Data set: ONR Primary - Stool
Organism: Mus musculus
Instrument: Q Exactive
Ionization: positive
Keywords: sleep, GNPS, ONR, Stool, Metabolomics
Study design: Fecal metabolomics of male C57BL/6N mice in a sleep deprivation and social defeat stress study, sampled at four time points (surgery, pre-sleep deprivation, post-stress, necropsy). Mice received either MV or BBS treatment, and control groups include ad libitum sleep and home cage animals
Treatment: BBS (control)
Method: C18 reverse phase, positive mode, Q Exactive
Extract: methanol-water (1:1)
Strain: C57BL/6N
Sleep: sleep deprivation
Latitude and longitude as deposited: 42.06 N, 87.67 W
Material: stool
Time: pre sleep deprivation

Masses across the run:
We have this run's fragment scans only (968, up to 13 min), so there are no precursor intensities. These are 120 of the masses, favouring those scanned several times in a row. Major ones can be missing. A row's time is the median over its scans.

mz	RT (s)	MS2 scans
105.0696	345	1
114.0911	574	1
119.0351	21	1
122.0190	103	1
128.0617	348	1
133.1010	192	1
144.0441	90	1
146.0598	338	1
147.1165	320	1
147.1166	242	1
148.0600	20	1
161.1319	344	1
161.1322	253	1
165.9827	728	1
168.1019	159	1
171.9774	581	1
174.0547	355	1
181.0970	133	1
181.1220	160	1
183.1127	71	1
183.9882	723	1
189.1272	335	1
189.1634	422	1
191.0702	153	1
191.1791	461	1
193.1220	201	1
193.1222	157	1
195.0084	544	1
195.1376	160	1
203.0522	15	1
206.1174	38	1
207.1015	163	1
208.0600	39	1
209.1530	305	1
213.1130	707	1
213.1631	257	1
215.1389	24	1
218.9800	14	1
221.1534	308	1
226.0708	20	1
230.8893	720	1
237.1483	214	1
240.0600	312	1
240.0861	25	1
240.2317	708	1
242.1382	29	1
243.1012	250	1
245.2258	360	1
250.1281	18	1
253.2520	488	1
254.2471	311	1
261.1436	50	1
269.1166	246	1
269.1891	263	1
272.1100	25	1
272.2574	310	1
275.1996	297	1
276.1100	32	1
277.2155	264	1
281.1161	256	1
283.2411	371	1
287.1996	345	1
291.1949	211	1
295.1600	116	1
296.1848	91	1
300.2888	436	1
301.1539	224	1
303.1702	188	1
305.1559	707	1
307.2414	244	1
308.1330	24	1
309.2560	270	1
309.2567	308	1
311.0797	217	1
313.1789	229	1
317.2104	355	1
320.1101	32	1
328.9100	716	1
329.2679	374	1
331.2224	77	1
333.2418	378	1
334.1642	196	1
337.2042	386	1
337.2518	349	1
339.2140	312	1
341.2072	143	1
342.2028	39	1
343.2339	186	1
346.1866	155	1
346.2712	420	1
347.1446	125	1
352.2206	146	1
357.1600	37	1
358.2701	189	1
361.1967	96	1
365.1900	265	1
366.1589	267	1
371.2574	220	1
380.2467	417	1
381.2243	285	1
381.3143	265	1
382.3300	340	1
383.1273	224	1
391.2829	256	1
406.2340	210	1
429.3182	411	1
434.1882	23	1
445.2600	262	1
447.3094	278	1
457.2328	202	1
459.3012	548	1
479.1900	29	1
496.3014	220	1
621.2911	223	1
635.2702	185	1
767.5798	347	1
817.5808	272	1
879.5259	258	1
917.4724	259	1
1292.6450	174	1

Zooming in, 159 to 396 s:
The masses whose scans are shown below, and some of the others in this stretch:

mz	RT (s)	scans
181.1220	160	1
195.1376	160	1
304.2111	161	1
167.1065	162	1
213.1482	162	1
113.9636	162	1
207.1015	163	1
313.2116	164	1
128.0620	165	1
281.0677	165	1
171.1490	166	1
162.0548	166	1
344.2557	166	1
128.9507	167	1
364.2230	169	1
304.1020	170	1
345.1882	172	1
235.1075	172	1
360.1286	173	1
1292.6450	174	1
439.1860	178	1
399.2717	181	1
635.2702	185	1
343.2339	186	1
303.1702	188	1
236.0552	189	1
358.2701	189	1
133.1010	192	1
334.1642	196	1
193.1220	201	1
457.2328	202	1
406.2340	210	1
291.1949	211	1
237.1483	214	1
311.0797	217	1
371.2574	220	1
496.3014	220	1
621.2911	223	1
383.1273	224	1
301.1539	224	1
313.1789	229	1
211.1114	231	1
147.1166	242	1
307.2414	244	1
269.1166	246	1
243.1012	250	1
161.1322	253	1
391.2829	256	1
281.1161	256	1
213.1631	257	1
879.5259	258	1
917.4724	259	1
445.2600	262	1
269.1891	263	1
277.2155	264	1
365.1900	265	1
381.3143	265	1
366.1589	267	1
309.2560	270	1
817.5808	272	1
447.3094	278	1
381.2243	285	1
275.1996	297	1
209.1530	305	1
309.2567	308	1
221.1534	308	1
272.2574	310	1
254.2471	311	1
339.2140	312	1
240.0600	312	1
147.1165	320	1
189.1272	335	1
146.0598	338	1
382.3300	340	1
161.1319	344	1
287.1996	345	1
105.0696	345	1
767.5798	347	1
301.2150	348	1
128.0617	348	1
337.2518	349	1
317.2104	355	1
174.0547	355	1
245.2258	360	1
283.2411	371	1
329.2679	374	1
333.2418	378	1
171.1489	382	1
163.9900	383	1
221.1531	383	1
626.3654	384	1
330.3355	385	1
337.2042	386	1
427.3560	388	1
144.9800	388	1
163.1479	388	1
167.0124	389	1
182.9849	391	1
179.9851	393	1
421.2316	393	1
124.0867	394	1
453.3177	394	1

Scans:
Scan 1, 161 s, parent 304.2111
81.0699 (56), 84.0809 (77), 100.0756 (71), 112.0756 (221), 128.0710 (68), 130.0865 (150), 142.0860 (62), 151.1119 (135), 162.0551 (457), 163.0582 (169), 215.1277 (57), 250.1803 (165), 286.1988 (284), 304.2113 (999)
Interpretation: C15H30NO5+; most likely C15H29NO5 as [M+H]+. No structure assigned.
Peaks:
- 81.0699 C6H9+
- 84.0809 C5H10N+
- 100.0756 C5H10NO+
- 112.0756 C6H10NO+ loss of C9H20O4
- 128.0710 C6H10NO2+ loss of C9H20O3
- 130.0865 C6H12NO2+ loss of C9H18O3
- 142.0860 C7H12NO2+ loss of C8H18O3
- 151.1119 C10H15O+
- 215.1277 C11H19O4+ loss of C4H11NO
- 250.1803 C15H24NO2+ loss of 3 H2O
- 304.2113 C15H30NO5+ (precursor)

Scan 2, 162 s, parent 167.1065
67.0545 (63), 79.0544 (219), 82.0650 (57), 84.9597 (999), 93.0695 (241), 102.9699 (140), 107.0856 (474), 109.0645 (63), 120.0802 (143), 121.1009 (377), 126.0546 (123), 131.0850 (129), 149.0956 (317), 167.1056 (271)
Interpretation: Mass differences fit H2O to 149.0956, 2 H2O to 131.0850, CH2O2 to 121.1009, C2H4O2 to 107.0856. By mass alone: 121.1009 C9H13+, 120.0802 C8H10N+, 107.0856 C8H11+, 93.0695 C7H9+, 79.0544 C6H7+, 67.0545 C5H7+. No formula scored well. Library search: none.

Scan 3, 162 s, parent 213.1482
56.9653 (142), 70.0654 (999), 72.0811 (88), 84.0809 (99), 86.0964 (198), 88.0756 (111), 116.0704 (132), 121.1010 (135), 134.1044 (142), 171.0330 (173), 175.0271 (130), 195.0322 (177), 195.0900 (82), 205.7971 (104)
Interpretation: By mass alone: 121.1010 C9H13+. No formula scored well. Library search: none.

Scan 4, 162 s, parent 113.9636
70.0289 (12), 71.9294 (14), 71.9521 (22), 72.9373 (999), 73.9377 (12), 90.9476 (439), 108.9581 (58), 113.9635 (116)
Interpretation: Likely iron adduct ion: FeC2H4NO+.

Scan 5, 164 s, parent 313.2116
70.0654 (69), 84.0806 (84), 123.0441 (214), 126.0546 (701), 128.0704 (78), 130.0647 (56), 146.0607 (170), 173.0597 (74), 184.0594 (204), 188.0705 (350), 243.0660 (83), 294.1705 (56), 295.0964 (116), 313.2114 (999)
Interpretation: Ion formula probably C16H29N2O4+.
Peaks:
- 70.0654 C4H8N+
- 84.0806 C5H10N+
- 123.0441 C7H7O2+ loss of C9H22N2O2
- 126.0546 C6H8NO2+ loss of C10H21NO2
- 128.0704 C6H10NO2+ loss of C10H19NO2
- 130.0647 C9H8N+
- 146.0607 C9H8NO+
- 184.0594 C8H10NO4+ loss of C8H19N
- 313.2114 C16H29N2O4+ (precursor)

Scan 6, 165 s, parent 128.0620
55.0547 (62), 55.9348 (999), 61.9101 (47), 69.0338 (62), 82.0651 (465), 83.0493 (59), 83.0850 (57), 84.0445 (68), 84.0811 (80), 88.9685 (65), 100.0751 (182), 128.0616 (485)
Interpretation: Reads as inorganic or metal-containing ion. This scan alone may not settle the call.

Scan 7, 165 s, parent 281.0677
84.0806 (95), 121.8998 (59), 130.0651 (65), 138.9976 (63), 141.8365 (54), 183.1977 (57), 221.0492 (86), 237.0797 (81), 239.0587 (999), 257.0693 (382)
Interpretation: By mass alone: 130.0651 C9H8N+, 84.0806 C5H10N+. No formula scored well. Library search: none.

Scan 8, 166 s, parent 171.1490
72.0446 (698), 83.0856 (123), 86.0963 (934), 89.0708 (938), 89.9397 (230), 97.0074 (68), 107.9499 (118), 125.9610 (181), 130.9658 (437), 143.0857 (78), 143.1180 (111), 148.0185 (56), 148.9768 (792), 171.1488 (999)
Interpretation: Tentatively 3-Cyclohexyl-1,1-dimethylurea, CN(C)C(=O)NC1CCCCC1 (C9H18N2O, [M+H]+).
Possible structures for C9H18N2O [M+H]+ (probability):
- 3-Cyclohexyl-1,1-dimethylurea, CN(C)C(=O)NC1CCCCC1, p=58%
- none of these, p=42%
Peaks:
- 72.0446 C3H6NO+ loss of C6H13N
- 83.0856 C6H11+ loss of C3H8N2O
- 86.0963 C5H12N+ loss of C4H7NO
- 89.0708 C3H9N2O+ loss of C6H10
- 143.1180 C7H15N2O+ loss of C2H4
- 171.1488 C9H19N2O+ (precursor)

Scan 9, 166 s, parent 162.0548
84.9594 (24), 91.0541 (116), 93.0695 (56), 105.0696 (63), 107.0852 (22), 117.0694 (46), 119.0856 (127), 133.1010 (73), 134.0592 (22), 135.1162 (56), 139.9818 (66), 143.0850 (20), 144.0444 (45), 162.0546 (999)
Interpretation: C9H8NO2+; most likely C9H7NO2 as [M+H]+. No structure assigned.

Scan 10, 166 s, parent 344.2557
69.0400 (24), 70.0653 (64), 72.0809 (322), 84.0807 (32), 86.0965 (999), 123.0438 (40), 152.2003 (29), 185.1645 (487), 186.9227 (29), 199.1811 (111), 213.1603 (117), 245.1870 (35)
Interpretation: C17H34N3O4+; most likely C17H33N3O4 as [M+H]+. No structure assigned. Class: Polypeptides.
Possible structures for C17H33N3O4 [M+H]+ (probability):
- Val-Ile-Ile, CCC(C)C(NC(=O)C(NC(=O)C(N)C(C)C)C(C)CC)C(=O)O, p=6%
- Val-Ile-Leu, CCC(C)C(NC(=O)C(N)C(C)C)C(=O)NC(CC(C)C)C(=O)O, p=4%
- Val-Leu-Ile, CCC(C)C(NC(=O)C(CC(C)C)NC(=O)C(N)C(C)C)C(=O)O, p=3%
- none of these, p=87%
Peaks:
- 70.0653 C4H8N+
- 72.0809 C4H10N+
- 86.0965 C5H12N+
- 123.0438 C7H7O2+
- 185.1645 C10H21N2O+ loss of C7H13NO3
- 199.1811 C11H23N2O+ loss of C6H11NO3
- 213.1603 C11H21N2O2+ loss of C6H13NO2

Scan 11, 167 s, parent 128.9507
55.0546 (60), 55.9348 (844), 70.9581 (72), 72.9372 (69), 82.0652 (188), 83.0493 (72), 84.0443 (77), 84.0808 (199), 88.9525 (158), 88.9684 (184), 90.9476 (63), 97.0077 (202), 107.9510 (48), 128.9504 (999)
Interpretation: Reads as inorganic or metal-containing ion.

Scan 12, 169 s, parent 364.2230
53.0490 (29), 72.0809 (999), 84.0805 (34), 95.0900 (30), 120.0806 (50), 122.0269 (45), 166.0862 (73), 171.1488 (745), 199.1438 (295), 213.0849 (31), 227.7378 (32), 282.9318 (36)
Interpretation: Likely Val-Val-Phe, CC(C)C(N)C(=O)NC(C(=O)NC(Cc1ccccc1)C(=O)O)C(C)C or a close isomer (C19H29N3O4, [M+H]+). Class: Polypeptides.
Peaks:
- 72.0809 C4H10N+
- 120.0806 C8H10N+
- 166.0862 C9H12NO2+ loss of C10H18N2O2
- 171.1488 C9H19N2O+ loss of C10H11NO3
- 199.1438 C10H19N2O2+ loss of C9H11NO2

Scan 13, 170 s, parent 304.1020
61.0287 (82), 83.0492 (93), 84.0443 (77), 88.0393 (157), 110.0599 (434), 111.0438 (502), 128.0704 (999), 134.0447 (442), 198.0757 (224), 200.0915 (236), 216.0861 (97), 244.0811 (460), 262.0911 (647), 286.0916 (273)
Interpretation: The ion is C12H18NO8+.
Peaks:
- 61.0287 C2H5O2+
- 83.0492 C5H7O+
- 84.0443 C4H6NO+
- 88.0393 C3H6NO2+
- 110.0599 C6H8NO+ loss of C6H10O7
- 111.0438 C6H7O2+ loss of C6H11NO6
- 128.0704 C6H10NO2+ loss of C6H8O6
- 134.0447 C4H8NO4+ loss of C8H10O4
- 198.0757 C9H12NO4+ loss of C3H6O4
- 200.0915 C9H14NO4+ loss of C3H4O4
- 216.0861 C9H14NO5+ loss of C3H4O3
- 244.0811 C10H14NO6+ loss of C2H4O2
- 262.0911 C10H16NO7+ loss of C2H2O
- 286.0916 C12H16NO7+ loss of H2O

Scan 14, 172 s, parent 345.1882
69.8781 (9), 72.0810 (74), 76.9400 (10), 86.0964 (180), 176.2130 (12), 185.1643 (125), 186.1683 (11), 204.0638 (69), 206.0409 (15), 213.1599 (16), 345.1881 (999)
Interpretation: Ion formula probably C13H25N6O5+. This spectrum alone may not be enough to confirm it.
Peaks:
- 72.0810 C4H10N+
- 86.0964 C5H12N+
- 185.1643 C10H21N2O+ loss of C3H4N4O4
- 213.1599 C11H21N2O2+ loss of C2H4N4O3
- 345.1881 C13H25N6O5+ (precursor)

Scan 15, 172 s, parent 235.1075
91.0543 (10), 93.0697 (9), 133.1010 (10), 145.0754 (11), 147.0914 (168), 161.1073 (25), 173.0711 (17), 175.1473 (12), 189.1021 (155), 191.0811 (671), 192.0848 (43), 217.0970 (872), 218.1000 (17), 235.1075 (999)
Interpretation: Tentatively 4-(2-hydroxyethyl)-6,7-dimethyl-1H-quinoxaline-2,3-dione, Cc1cc2[nH]c(=O)c(=O)n(CCO)c2cc1C (C12H14N2O3, [M+H]+).
Possible structures for C12H14N2O3 [M+H]+ (probability):
- 4-(2-hydroxyethyl)-6,7-dimethyl-1H-quinoxaline-2,3-dione, Cc1cc2[nH]c(=O)c(=O)n(CCO)c2cc1C, p=56%
- none of these, p=44%
Peaks:
- 147.0914 C9H11N2+ loss of C3H4O3
- 189.1021 C11H13N2O+ loss of CH2O2
- 191.0811 C10H11N2O2+ loss of C2H4O
- 217.0970 C12H13N2O2+ loss of H2O
- 235.1075 C12H15N2O3+ (precursor)

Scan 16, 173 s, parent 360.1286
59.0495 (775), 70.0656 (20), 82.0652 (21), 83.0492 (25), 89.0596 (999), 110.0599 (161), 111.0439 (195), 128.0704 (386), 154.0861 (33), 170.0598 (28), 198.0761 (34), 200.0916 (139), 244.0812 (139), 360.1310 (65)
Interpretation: Ion formula probably C15H22NO9+. Another ion of the same compound would help confirm this.
Peaks:
- 59.0495 C3H7O+
- 89.0596 C4H9O2+
- 110.0599 C6H8NO+
- 111.0439 C6H7O2+
- 128.0704 C6H10NO2+
- 200.0916 C9H14NO4+ loss of C6H8O5
- 244.0812 C10H14NO6+ loss of C5H8O3
- 360.1310 C15H22NO9+ (precursor)

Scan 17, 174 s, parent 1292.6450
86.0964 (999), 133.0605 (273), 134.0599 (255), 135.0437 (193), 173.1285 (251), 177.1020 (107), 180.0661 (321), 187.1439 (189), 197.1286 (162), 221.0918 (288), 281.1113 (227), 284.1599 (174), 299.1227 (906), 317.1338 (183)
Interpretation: By mass alone: 86.0964 C5H12N+. Possible markers: 86.0964 (leucine or isoleucine immonium). No formula scored well. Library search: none.

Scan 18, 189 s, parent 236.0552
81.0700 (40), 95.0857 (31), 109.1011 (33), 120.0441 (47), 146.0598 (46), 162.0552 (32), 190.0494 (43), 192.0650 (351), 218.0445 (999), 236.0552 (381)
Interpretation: C11H10NO5+; most likely C11H9NO5 as [M+H]+. No structure assigned.
Peaks:
- 120.0441 C7H6NO+ loss of C4H4O4
- 146.0598 C9H8NO+ loss of C2H2O4
- 190.0494 C10H8NO3+ loss of CH2O2
- 192.0650 C10H10NO3+ loss of CO2
- 218.0445 C11H8NO4+ loss of H2O
- 236.0552 C11H10NO5+ (precursor)

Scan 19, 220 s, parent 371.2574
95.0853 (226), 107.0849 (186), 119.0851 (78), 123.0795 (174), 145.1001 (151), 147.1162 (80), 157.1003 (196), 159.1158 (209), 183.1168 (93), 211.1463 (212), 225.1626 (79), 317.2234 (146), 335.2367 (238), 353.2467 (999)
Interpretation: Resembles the [M+H-2H2O]+ spectrum of 6a,12a-Dihydroxylithocholic acid (CC(CCC(=O)O)C1CCC2C3CC(O)C4CC(O)CCC4(C)C3CC(O)C12C, m/z 373.2737); the precursor differs by -H2. (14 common, 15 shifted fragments) Ion formula C24H35O3+. The formula is firmer than the structure.
Peaks:
- 95.0853 C7H11+
- 107.0849 C8H11+
- 119.0851 C9H11+
- 145.1001 C11H13+
- 147.1162 C11H15+
- 157.1003 C12H13+
- 159.1158 C12H15+
- 183.1168 C14H15+ loss of C10H20O3
- 225.1626 C17H21+ loss of C7H14O3
- 335.2367 C24H31O+ loss of 2 H2O
- 353.2467 C24H33O2+ loss of H2O

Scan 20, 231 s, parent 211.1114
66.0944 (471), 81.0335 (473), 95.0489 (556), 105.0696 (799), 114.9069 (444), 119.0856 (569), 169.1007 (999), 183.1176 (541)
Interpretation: The ion is C15H15O+.
Peaks:
- 81.0335 C5H5O+ loss of C10H10
- 95.0489 C6H7O+ loss of C9H8
- 105.0696 C8H9+ loss of C7H6O
- 119.0856 C9H11+ loss of C6H4O
- 169.1007 C13H13+ loss of C2H2O
- 183.1176 C14H15+ loss of CO

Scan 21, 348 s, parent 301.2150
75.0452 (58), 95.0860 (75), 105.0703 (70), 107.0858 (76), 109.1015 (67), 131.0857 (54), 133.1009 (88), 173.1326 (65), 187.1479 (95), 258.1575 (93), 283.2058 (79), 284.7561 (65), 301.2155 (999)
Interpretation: The ion is C20H29O2+.
Peaks:
- 95.0860 C7H11+
- 105.0703 C8H9+ loss of C12H20O2
- 107.0858 C8H11+ loss of C12H18O2
- 109.1015 C8H13+ loss of C12H16O2
- 131.0857 C10H11+ loss of C10H18O2
- 133.1009 C10H13+ loss of C10H16O2
- 173.1326 C13H17+ loss of C7H12O2
- 187.1479 C14H19+ loss of C6H10O2
- 283.2058 C20H27O+ loss of H2O
- 301.2155 C20H29O2+ (precursor)

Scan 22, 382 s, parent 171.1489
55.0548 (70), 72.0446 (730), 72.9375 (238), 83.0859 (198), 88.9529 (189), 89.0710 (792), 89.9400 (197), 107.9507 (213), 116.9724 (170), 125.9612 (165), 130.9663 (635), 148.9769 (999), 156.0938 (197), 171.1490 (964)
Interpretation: Ion formula probably C9H19N2O+.

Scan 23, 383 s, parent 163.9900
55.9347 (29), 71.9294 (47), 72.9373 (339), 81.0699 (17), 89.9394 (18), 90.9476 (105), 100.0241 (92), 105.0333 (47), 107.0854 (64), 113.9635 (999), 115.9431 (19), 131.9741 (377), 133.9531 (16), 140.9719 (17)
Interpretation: Reads as inorganic or metal-containing ion.

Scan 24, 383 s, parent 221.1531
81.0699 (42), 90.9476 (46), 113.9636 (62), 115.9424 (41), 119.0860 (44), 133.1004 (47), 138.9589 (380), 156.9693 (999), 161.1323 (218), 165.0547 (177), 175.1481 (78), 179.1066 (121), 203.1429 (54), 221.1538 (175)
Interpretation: Ion formula probably C14H21O2+. Much of the strong signal is not assigned to this ion.

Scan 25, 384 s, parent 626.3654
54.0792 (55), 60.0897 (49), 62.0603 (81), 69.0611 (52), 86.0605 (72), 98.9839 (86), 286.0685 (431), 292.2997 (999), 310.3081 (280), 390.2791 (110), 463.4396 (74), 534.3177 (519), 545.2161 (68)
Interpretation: Ion formula probably C29H57NO11P+.
Peaks:
- 62.0603 C2H8NO+
- 86.0605 C4H8NO+
- 98.9839 H4O4P+
- 286.0685 C8H17NO8P+
- 292.2997 C20H38N+
- 534.3177 C26H49NO8P+ loss of C3H8O3

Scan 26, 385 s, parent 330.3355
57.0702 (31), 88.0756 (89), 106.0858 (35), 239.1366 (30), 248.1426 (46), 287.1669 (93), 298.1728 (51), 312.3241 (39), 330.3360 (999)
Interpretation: Ion formula probably C20H44NO2+.

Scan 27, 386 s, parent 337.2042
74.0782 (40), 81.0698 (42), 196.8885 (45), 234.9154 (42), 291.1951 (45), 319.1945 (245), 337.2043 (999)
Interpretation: Mass differences fit H2O to 319.1945. By mass alone: 81.0698 C6H9+. Tentative formulas, best first: C16H33O5S+, score 0.18. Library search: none.

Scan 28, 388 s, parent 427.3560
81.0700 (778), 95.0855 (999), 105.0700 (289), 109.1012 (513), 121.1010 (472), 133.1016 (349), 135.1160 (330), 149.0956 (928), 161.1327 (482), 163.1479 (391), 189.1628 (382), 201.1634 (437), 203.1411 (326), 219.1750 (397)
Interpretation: C29H47O2+; most likely C29H46O2 as [M+H]+. No structure assigned.
Possible structures for C29H46O2 [M+H]+ (probability):
- CC1(C)CCC2C(=O)CC3(C)C(=CCC4C5(C)CCC(O)C(C)(C)C5CCC43C)C2C1, p=10%
- CC1CCC2(C=O)CCC3(C)C(=CCC4C5(C)CCC(O)C(C)(C)C5CCC43C)C2C1, p=5%
- CC1C(O)CCC2(C)C1CCC1(C)C2CC=C2C3CC(C)(C)CCC3(C=O)CCC21C, p=5%
- CC1CCC2(C)C(=O)C=C3C(CCC4C3(C)CCC3C(C)(C)C(O)CCC43C)C2C1C, p=4%
- C#CC1CCC2(CO)CCC3(C)C(CCC4C5(C)CCC(O)C(C)(C)C5CCC43C)C12, p=4%
- none of these, p=72%
Peaks:
- 81.0700 C6H9+
- 95.0855 C7H11+
- 105.0700 C8H9+
- 109.1012 C8H13+
- 121.1010 C9H13+
- 133.1016 C10H13+
- 135.1160 C10H15+
- 149.0956 C10H13O+
- 161.1327 C12H17+
- 163.1479 C12H19+
- 189.1628 C14H21+
- 201.1634 C15H21+
- 219.1750 C15H23O+

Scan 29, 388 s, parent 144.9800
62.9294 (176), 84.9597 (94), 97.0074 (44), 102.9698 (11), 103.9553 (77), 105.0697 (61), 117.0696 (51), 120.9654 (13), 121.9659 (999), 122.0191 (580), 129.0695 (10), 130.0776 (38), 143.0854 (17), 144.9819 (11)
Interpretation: Reads as inorganic or metal-containing ion.

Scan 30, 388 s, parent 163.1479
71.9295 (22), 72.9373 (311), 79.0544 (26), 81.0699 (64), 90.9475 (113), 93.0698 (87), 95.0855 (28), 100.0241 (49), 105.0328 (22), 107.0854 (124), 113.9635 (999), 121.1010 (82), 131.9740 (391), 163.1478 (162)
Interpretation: The ion is C12H19+. This scan alone may not settle the call. Much of the strong signal is not assigned to this ion.

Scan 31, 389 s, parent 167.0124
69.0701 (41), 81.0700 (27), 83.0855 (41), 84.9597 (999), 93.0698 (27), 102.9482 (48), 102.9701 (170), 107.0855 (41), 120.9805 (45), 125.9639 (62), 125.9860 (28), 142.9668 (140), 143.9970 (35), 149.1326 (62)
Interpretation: Reads as inorganic or metal-containing ion.

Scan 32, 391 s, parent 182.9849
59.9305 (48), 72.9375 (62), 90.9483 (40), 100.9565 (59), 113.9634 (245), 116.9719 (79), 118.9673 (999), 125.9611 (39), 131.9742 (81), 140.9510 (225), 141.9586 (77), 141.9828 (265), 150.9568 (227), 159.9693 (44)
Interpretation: Reads as inorganic or metal-containing ion.

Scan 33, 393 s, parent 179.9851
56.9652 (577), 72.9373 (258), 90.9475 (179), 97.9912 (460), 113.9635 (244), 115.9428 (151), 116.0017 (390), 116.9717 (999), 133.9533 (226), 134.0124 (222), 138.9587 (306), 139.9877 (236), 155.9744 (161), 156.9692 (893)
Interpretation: Reads as inorganic or metal-containing ion.

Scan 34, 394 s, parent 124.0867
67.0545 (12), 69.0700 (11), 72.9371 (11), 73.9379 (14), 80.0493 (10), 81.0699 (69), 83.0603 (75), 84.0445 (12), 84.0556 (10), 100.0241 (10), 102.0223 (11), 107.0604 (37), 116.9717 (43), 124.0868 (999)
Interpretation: The ion is C6H10N3+.

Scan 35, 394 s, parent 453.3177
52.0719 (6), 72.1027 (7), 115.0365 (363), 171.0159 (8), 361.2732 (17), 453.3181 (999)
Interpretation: Ion formula probably C24H46NaO6+.
Possible structures for C24H46O6 [M+Na]+ (probability):
- Sorbitan stearate, CCCCCCCCCCCCCCCCCC(=O)OCC(O)C1OCC(O)C1O, p=34%
- none of these, p=66%
Peaks:
- 115.0365 C3H8NaO3+
- 361.2732 C23H37O3+
- 453.3181 C24H46NaO6+ (precursor)

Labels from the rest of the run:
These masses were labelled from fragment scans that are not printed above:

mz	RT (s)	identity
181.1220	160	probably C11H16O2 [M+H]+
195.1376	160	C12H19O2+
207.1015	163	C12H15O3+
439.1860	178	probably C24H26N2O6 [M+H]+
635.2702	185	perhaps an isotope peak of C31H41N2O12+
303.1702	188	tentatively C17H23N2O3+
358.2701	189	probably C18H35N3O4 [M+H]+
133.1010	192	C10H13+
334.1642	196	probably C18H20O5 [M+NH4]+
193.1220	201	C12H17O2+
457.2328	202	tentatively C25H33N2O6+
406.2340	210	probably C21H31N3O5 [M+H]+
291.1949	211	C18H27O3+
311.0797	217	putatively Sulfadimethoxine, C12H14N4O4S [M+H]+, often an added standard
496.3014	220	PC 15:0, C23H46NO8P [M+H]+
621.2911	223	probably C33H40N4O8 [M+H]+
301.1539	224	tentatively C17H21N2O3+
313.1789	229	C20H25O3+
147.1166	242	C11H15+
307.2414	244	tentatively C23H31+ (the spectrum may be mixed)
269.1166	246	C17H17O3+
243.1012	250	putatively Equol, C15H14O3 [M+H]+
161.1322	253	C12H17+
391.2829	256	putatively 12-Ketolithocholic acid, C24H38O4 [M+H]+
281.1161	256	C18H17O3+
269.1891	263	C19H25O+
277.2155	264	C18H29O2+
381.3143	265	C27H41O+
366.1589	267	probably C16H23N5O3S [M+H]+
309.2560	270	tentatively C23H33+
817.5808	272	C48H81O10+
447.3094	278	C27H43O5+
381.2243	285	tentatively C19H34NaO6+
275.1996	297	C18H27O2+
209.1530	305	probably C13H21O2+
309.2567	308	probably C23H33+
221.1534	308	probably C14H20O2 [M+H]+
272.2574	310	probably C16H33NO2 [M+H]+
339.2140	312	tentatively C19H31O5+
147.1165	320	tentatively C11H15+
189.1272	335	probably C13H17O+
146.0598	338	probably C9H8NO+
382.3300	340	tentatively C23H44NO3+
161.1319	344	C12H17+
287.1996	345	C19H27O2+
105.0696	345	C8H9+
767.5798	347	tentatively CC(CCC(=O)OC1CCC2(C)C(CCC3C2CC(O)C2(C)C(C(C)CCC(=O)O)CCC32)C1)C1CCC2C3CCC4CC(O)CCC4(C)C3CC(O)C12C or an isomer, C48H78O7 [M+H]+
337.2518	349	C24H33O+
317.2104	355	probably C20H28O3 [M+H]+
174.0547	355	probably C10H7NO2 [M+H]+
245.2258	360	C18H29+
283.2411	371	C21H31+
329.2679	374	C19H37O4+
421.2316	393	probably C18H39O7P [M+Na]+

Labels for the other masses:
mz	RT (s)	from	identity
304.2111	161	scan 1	probably C15H29NO5 [M+H]+
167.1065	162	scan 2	unknown
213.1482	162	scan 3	unknown
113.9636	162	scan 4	probably an iron adduct ion
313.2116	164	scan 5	tentatively C16H29N2O4+
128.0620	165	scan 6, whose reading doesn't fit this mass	unknown
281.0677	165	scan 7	unknown
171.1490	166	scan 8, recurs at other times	tentatively 3-Cyclohexyl-1,1-dimethylurea, C9H18N2O [M+H]+ (perhaps background, or a peak's tail)
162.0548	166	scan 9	probably C9H7NO2 [M+H]+
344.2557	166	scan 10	probably C17H33N3O4 [M+H]+
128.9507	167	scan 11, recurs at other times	probably an inorganic or metal-containing ion (perhaps background, or a peak's tail)
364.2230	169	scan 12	likely Val-Val-Phe or an isomer, C19H29N3O4 [M+H]+
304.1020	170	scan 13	C12H18NO8+
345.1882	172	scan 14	tentatively C13H25N6O5+
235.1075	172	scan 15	tentatively 4-(2-hydroxyethyl)-6,7-dimethyl-1H-quinoxaline-2,3-dione, C12H14N2O3 [M+H]+
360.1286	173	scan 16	tentatively C15H22NO9+
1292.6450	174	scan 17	unknown
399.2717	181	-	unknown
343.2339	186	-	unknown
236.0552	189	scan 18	probably C11H9NO5 [M+H]+
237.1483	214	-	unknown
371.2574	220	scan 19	C24H35O3+
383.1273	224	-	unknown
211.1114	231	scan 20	C15H15O+
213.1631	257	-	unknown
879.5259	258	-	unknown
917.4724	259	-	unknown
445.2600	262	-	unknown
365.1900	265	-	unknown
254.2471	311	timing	probably [M+H-H2O]+ of the molecule that gives 272.2574 (C16H33NO2)
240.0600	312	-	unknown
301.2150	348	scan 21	C20H29O2+
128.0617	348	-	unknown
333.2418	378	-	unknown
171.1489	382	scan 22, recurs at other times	tentatively C9H19N2O+ (perhaps background, or a peak's tail)
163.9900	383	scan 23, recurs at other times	probably an inorganic or metal-containing ion (perhaps background, or a peak's tail)
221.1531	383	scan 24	tentatively C14H21O2+ (the spectrum may be mixed)
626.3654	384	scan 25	tentatively C29H57NO11P+
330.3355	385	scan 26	tentatively C20H44NO2+
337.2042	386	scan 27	unknown
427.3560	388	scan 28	probably C29H46O2 [M+H]+
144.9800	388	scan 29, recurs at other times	probably an inorganic or metal-containing ion (perhaps background, or a peak's tail)
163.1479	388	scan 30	probably C12H19+ (the spectrum may be mixed)
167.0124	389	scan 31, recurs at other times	probably an inorganic or metal-containing ion (perhaps background, or a peak's tail)
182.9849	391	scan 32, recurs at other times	probably an inorganic or metal-containing ion (perhaps background, or a peak's tail)
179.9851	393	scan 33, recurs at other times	probably an inorganic or metal-containing ion (perhaps background, or a peak's tail)
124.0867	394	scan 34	probably C6H10N3+
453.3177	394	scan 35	tentatively C24H46NaO6+

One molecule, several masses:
- At 310 s, 2 masses probably come from one molecule, C16H33NO2: 272.2574 [M+H]+ and 254.2471 [M+H-H2O]+.